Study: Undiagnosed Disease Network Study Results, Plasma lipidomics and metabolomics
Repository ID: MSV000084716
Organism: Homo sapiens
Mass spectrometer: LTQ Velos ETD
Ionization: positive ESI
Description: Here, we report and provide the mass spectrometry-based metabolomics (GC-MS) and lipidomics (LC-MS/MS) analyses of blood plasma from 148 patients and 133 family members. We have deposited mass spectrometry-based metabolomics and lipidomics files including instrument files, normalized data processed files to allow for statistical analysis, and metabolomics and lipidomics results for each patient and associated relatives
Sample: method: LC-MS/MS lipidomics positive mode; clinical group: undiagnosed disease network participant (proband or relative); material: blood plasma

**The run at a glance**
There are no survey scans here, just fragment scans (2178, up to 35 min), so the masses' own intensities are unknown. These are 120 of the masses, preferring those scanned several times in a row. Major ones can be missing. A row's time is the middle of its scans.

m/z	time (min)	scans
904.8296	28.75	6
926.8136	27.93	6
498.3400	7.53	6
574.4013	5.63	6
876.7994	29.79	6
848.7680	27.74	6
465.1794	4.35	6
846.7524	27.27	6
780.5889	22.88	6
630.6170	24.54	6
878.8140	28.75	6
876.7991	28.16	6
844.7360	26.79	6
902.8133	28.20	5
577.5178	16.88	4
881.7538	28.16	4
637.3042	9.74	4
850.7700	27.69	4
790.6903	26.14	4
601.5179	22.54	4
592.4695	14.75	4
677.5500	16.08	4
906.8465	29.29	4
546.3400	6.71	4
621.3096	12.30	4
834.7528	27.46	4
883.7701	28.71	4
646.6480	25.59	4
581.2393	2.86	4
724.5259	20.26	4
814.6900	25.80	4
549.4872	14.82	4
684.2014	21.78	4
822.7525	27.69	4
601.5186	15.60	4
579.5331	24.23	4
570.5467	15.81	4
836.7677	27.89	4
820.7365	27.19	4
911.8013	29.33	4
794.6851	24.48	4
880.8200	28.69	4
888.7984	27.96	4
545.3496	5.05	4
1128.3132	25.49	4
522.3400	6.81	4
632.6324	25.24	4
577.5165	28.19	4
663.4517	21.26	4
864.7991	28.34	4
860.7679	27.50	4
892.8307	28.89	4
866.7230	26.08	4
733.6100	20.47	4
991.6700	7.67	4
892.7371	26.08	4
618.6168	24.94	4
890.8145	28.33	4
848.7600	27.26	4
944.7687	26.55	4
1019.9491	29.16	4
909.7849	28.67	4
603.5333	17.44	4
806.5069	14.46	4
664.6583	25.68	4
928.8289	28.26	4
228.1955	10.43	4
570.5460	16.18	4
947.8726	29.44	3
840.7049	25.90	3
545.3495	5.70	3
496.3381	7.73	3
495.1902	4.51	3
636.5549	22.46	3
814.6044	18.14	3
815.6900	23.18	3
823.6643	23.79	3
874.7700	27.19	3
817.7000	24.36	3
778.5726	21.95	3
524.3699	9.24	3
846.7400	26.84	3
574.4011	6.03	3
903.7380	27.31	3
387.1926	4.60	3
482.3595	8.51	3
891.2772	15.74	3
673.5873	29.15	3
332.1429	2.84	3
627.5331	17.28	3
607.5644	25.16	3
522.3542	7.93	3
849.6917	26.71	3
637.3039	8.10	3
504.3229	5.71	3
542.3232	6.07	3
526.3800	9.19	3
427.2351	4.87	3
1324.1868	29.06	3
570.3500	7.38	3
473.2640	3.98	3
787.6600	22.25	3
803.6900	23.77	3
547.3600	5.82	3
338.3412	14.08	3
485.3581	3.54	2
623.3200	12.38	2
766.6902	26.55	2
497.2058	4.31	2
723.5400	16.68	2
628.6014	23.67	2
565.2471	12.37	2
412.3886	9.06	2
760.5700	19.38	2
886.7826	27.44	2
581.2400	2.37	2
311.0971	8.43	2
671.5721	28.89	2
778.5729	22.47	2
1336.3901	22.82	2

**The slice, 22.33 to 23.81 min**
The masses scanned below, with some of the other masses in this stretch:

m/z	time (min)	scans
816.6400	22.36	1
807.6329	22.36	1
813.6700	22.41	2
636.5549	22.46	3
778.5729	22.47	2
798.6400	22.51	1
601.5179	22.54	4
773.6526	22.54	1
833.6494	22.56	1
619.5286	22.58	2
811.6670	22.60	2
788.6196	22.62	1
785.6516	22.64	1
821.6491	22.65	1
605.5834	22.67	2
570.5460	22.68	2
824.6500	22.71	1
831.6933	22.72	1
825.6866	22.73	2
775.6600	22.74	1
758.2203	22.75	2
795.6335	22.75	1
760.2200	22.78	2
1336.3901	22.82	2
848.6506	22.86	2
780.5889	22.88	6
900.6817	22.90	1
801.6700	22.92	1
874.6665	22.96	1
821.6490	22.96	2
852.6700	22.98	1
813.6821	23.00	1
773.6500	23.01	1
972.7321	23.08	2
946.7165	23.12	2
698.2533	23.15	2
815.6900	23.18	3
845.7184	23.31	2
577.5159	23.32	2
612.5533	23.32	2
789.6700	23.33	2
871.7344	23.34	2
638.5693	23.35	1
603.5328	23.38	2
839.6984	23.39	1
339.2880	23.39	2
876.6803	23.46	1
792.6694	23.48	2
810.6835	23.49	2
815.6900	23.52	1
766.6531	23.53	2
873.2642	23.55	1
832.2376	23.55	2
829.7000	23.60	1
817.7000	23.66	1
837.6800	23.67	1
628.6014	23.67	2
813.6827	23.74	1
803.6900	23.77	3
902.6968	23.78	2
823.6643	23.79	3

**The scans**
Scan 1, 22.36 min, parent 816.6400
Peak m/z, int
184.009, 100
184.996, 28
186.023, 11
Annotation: Ion formula probably C46H89NO8P+. The selected precursor is its M+2 isotope peak.

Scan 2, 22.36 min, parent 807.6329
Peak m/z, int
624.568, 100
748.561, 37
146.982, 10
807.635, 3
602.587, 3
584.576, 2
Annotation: Tentatively the lipid SM 40:2;O2 (C45H89N2O6P, [M+Na]+).
Peak assignments: 146.982 C2H5NaO4P+ | 624.568 C40H75NNaO2+ | 748.561 C42H80NNaO6P+ (loss of C3H9N) | 807.635 precursor

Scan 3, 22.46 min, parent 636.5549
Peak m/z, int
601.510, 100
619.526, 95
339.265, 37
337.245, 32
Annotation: Ion formula probably C39H74NO5+. This scan alone may not settle the call.

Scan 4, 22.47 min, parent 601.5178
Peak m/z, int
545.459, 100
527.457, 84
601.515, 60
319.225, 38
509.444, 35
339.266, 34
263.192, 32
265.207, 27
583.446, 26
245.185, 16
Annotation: Ion formula probably C39H69O4+. This scan alone may not settle the call.

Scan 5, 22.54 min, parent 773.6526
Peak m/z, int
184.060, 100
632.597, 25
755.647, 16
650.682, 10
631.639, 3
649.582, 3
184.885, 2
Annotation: Ion formula probably C44H90N2O6P+. This scan alone may not settle the call.

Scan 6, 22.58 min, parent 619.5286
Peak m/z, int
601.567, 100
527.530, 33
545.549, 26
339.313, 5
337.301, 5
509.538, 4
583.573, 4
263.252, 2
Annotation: Ion formula probably C39H71O5+. This scan alone may not settle the call. Some main peaks are unassigned, so the spectrum may be mixed.

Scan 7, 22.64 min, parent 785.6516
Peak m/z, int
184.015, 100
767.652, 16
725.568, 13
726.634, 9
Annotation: Ion formula probably C45H90N2O6P+.
Peak assignments: 184.015 C7H7NO3P+

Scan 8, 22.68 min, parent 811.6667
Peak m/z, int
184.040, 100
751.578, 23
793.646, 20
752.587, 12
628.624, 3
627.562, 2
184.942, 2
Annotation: Ion formula probably C47H92N2O6P+. This scan alone may not settle the call.

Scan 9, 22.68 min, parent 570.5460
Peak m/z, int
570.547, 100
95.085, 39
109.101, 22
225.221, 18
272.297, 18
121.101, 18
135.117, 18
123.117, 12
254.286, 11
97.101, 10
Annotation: Ion formula probably C35H72NO4+. This scan alone may not settle the call.
Peak assignments: 95.085 C7H11+ | 97.101 C7H13+ | 109.101 C8H13+ | 121.101 C9H13+ | 123.117 C9H15+ | 135.117 C10H15+ | 225.221 C15H29O+ | 570.547 precursor

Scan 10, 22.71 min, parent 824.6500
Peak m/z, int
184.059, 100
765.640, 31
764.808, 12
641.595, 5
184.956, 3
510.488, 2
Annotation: Ion formula probably C48H91NO7P+. This scan alone may not settle the call.

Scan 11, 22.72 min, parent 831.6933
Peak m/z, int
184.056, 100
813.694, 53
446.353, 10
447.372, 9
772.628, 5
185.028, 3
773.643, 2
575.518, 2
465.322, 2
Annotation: Ion formula probably C47H96N2O7P+. This scan alone may not settle the call.

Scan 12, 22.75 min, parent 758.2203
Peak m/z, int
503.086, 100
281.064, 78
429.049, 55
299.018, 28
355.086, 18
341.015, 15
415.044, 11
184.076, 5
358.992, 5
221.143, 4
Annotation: Likely siloxane background ion. This scan alone may not settle the call.

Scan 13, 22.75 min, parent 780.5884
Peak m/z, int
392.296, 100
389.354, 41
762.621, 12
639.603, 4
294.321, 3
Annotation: Ion formula probably C45H83NO7P+. Class: Glycerophospholipids.
Peak assignments: 392.296 C27H38NO+

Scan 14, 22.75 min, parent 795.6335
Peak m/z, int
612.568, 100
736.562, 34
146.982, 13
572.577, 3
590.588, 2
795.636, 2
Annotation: Ion C44H89N2NaO6P+, likely [M+Na]+ of C44H89N2O6P; structure open. Class: Sphingolipids.
Peak assignments: 146.982 C2H5NaO4P+ | 612.568 C39H75NNaO2+ | 736.562 C41H80NNaO6P+ (loss of C3H9N) | 795.636 precursor

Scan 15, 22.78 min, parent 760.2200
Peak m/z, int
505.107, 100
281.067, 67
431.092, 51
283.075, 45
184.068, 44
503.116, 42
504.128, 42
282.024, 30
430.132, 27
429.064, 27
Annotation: Likely siloxane background ion. This scan alone may not settle the call.

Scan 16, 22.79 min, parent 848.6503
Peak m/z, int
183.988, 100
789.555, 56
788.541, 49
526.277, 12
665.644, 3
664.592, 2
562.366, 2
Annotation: Ion formula probably C50H91NO7P+. This scan alone may not settle the call. Some main peaks are unassigned, so the spectrum may be mixed.

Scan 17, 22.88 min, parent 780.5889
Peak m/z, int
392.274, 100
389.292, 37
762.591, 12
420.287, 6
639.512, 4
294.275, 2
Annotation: Ion formula probably C45H83NO7P+. This scan alone may not settle the call.

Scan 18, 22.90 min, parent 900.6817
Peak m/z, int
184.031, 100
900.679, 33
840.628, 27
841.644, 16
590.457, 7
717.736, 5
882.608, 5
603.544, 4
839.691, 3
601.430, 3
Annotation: Likely the lipid PC O-46:8 (C54H94NO7P, [M+H]+). This scan alone may not settle the call.
Peak assignments: 590.457 C39H60NO3+ | 840.628 C51H87NO6P+ (loss of C3H8O) | 841.644 C52H90O6P+ (loss of C2H5NO) | 900.679 precursor

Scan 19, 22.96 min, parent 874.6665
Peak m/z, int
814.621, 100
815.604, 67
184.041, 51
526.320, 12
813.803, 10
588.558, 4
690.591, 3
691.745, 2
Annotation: Ion formula probably C52H93NO7P+. This scan alone may not settle the call.

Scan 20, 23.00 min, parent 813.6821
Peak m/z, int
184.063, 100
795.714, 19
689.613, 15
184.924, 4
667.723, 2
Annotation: Likely the lipid SM 42:2;O2 (C47H93N2O6P, [M+H]+).
Peak assignments: 184.063 C11H8N2O+•

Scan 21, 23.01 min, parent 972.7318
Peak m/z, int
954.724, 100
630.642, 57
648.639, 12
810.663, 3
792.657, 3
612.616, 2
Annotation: Likely the lipid Hex2Cer 42:2;O2 (C54H101NO13, [M+H]+). This scan alone may not settle the call.
Peak assignments: 954.724 C54H100NO12+ (loss of H2O)

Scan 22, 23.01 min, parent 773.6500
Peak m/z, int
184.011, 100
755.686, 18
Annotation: Ion formula probably C44H90N2O6P+. This scan alone may not settle the call.

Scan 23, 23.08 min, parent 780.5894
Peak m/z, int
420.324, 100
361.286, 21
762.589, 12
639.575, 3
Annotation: Ion formula probably C45H83NO7P+.
Peak assignments: 361.286 C20H42O3P+ | 420.324 C22H47NO4P+

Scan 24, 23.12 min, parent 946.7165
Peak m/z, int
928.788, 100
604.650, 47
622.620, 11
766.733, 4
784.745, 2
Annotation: The ion is C52H100NO13+. This scan alone may not settle the call. Some main peaks are unassigned, so the spectrum may be mixed.

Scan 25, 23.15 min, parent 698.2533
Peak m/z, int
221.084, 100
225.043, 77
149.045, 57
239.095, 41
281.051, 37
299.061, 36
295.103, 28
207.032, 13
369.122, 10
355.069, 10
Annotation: Low-mass fragments fit 149.045 C5H9O5+. No confident formula. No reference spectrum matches.

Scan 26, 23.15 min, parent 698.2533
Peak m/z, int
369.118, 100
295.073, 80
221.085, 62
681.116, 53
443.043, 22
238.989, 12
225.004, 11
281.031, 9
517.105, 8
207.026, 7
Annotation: Likely siloxane background ion. This scan alone may not settle the call.

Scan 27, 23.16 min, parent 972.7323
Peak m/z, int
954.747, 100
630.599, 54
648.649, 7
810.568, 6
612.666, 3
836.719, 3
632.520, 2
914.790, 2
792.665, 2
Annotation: The ion is C54H102NO13+. This scan alone may not settle the call.

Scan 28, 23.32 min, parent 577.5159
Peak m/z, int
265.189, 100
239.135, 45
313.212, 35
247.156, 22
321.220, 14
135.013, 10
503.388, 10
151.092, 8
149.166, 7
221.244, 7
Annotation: The ion is C37H69O4+. This scan alone may not settle the call. Some main peaks are unassigned, so the spectrum may be mixed.

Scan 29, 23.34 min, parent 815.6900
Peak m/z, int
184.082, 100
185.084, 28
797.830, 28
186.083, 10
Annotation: Ion formula probably C47H94N2O6P+. The selected precursor is its M+2 isotope peak.

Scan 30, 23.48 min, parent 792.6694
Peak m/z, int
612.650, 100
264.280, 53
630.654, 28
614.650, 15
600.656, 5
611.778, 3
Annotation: The ion is C48H90NO7+. This scan alone may not settle the call.

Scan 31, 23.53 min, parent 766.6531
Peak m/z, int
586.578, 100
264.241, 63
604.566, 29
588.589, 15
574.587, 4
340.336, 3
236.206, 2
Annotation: Likely the lipid HexCer 40:1;O2 (C46H89NO8, [M+H-H2O]+). This scan alone may not settle the call.
Peak assignments: 586.578 C36H76NO4+ | 604.566 C39H74NO3+

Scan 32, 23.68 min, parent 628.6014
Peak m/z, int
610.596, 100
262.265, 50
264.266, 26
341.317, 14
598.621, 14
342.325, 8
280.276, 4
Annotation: The ion is C42H78NO2+. This scan alone may not settle the call.

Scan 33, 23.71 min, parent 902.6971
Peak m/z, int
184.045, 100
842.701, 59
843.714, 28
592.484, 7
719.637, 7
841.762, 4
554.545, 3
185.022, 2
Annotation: Ion formula probably C54H97NO7P+. This scan alone may not settle the call.

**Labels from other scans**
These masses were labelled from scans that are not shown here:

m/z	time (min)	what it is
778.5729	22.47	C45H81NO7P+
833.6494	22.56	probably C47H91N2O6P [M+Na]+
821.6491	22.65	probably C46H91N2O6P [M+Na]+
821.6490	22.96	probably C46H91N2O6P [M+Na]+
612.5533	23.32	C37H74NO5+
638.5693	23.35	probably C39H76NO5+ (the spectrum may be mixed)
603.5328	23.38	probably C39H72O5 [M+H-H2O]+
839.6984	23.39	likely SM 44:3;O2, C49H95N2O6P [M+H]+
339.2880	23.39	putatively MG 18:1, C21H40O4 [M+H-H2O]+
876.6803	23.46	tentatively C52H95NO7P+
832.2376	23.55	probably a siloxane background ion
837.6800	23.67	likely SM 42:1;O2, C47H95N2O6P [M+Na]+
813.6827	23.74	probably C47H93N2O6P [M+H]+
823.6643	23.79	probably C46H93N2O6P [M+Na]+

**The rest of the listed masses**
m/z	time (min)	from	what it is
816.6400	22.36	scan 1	perhaps an isotope peak of C46H89NO8P+
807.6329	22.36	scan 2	tentatively SM 40:2;O2, C45H89N2O6P [M+Na]+
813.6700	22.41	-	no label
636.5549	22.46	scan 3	tentatively C39H74NO5+
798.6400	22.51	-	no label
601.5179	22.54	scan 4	tentatively C39H69O4+
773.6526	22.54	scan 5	tentatively C44H90N2O6P+
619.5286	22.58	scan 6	tentatively C39H71O5+ (the spectrum may be mixed)
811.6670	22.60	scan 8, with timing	probably [M+H]+ of the molecule that gives 833.6494 (C47H91N2O6P)
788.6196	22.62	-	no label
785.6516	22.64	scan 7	tentatively C45H90N2O6P+
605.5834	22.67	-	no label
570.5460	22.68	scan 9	tentatively C35H72NO4+
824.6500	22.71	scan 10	tentatively C48H91NO7P+
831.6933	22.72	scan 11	tentatively C47H96N2O7P+
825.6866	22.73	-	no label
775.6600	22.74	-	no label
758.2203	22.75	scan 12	probably a siloxane background ion
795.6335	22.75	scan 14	probably C44H89N2O6P [M+Na]+
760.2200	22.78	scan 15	probably a siloxane background ion
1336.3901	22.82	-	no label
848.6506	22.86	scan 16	tentatively C50H91NO7P+ (the spectrum may be mixed)
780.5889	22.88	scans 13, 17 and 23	tentatively C45H83NO7P+
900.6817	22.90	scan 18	likely PC O-46:8, C54H94NO7P [M+H]+
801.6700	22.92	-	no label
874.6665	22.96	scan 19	tentatively C52H93NO7P+
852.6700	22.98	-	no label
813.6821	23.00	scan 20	likely SM 42:2;O2, C47H93N2O6P [M+H]+
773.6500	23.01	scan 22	tentatively C44H90N2O6P+
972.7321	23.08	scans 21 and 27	likely Hex2Cer 42:2;O2, C54H101NO13 [M+H]+
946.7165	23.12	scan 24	probably C52H100NO13+ (the spectrum may be mixed)
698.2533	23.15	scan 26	probably a siloxane background ion
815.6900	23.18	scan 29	perhaps an isotope peak of C47H94N2O6P+
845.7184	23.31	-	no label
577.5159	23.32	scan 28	probably C37H69O4+ (the spectrum may be mixed)
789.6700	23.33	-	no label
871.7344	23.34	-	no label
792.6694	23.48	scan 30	probably C48H90NO7+
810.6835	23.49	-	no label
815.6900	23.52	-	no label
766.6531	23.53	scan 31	likely HexCer 40:1;O2, C46H89NO8 [M+H-H2O]+
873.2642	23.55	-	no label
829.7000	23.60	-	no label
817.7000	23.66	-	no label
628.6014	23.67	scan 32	probably C42H78NO2+
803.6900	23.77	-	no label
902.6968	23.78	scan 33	tentatively C54H97NO7P+

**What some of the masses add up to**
- At 22.56 min, 2 masses probably come from one molecule, C47H91N2O6P: 833.6494 [M+Na]+ and 811.6670 [M+H]+.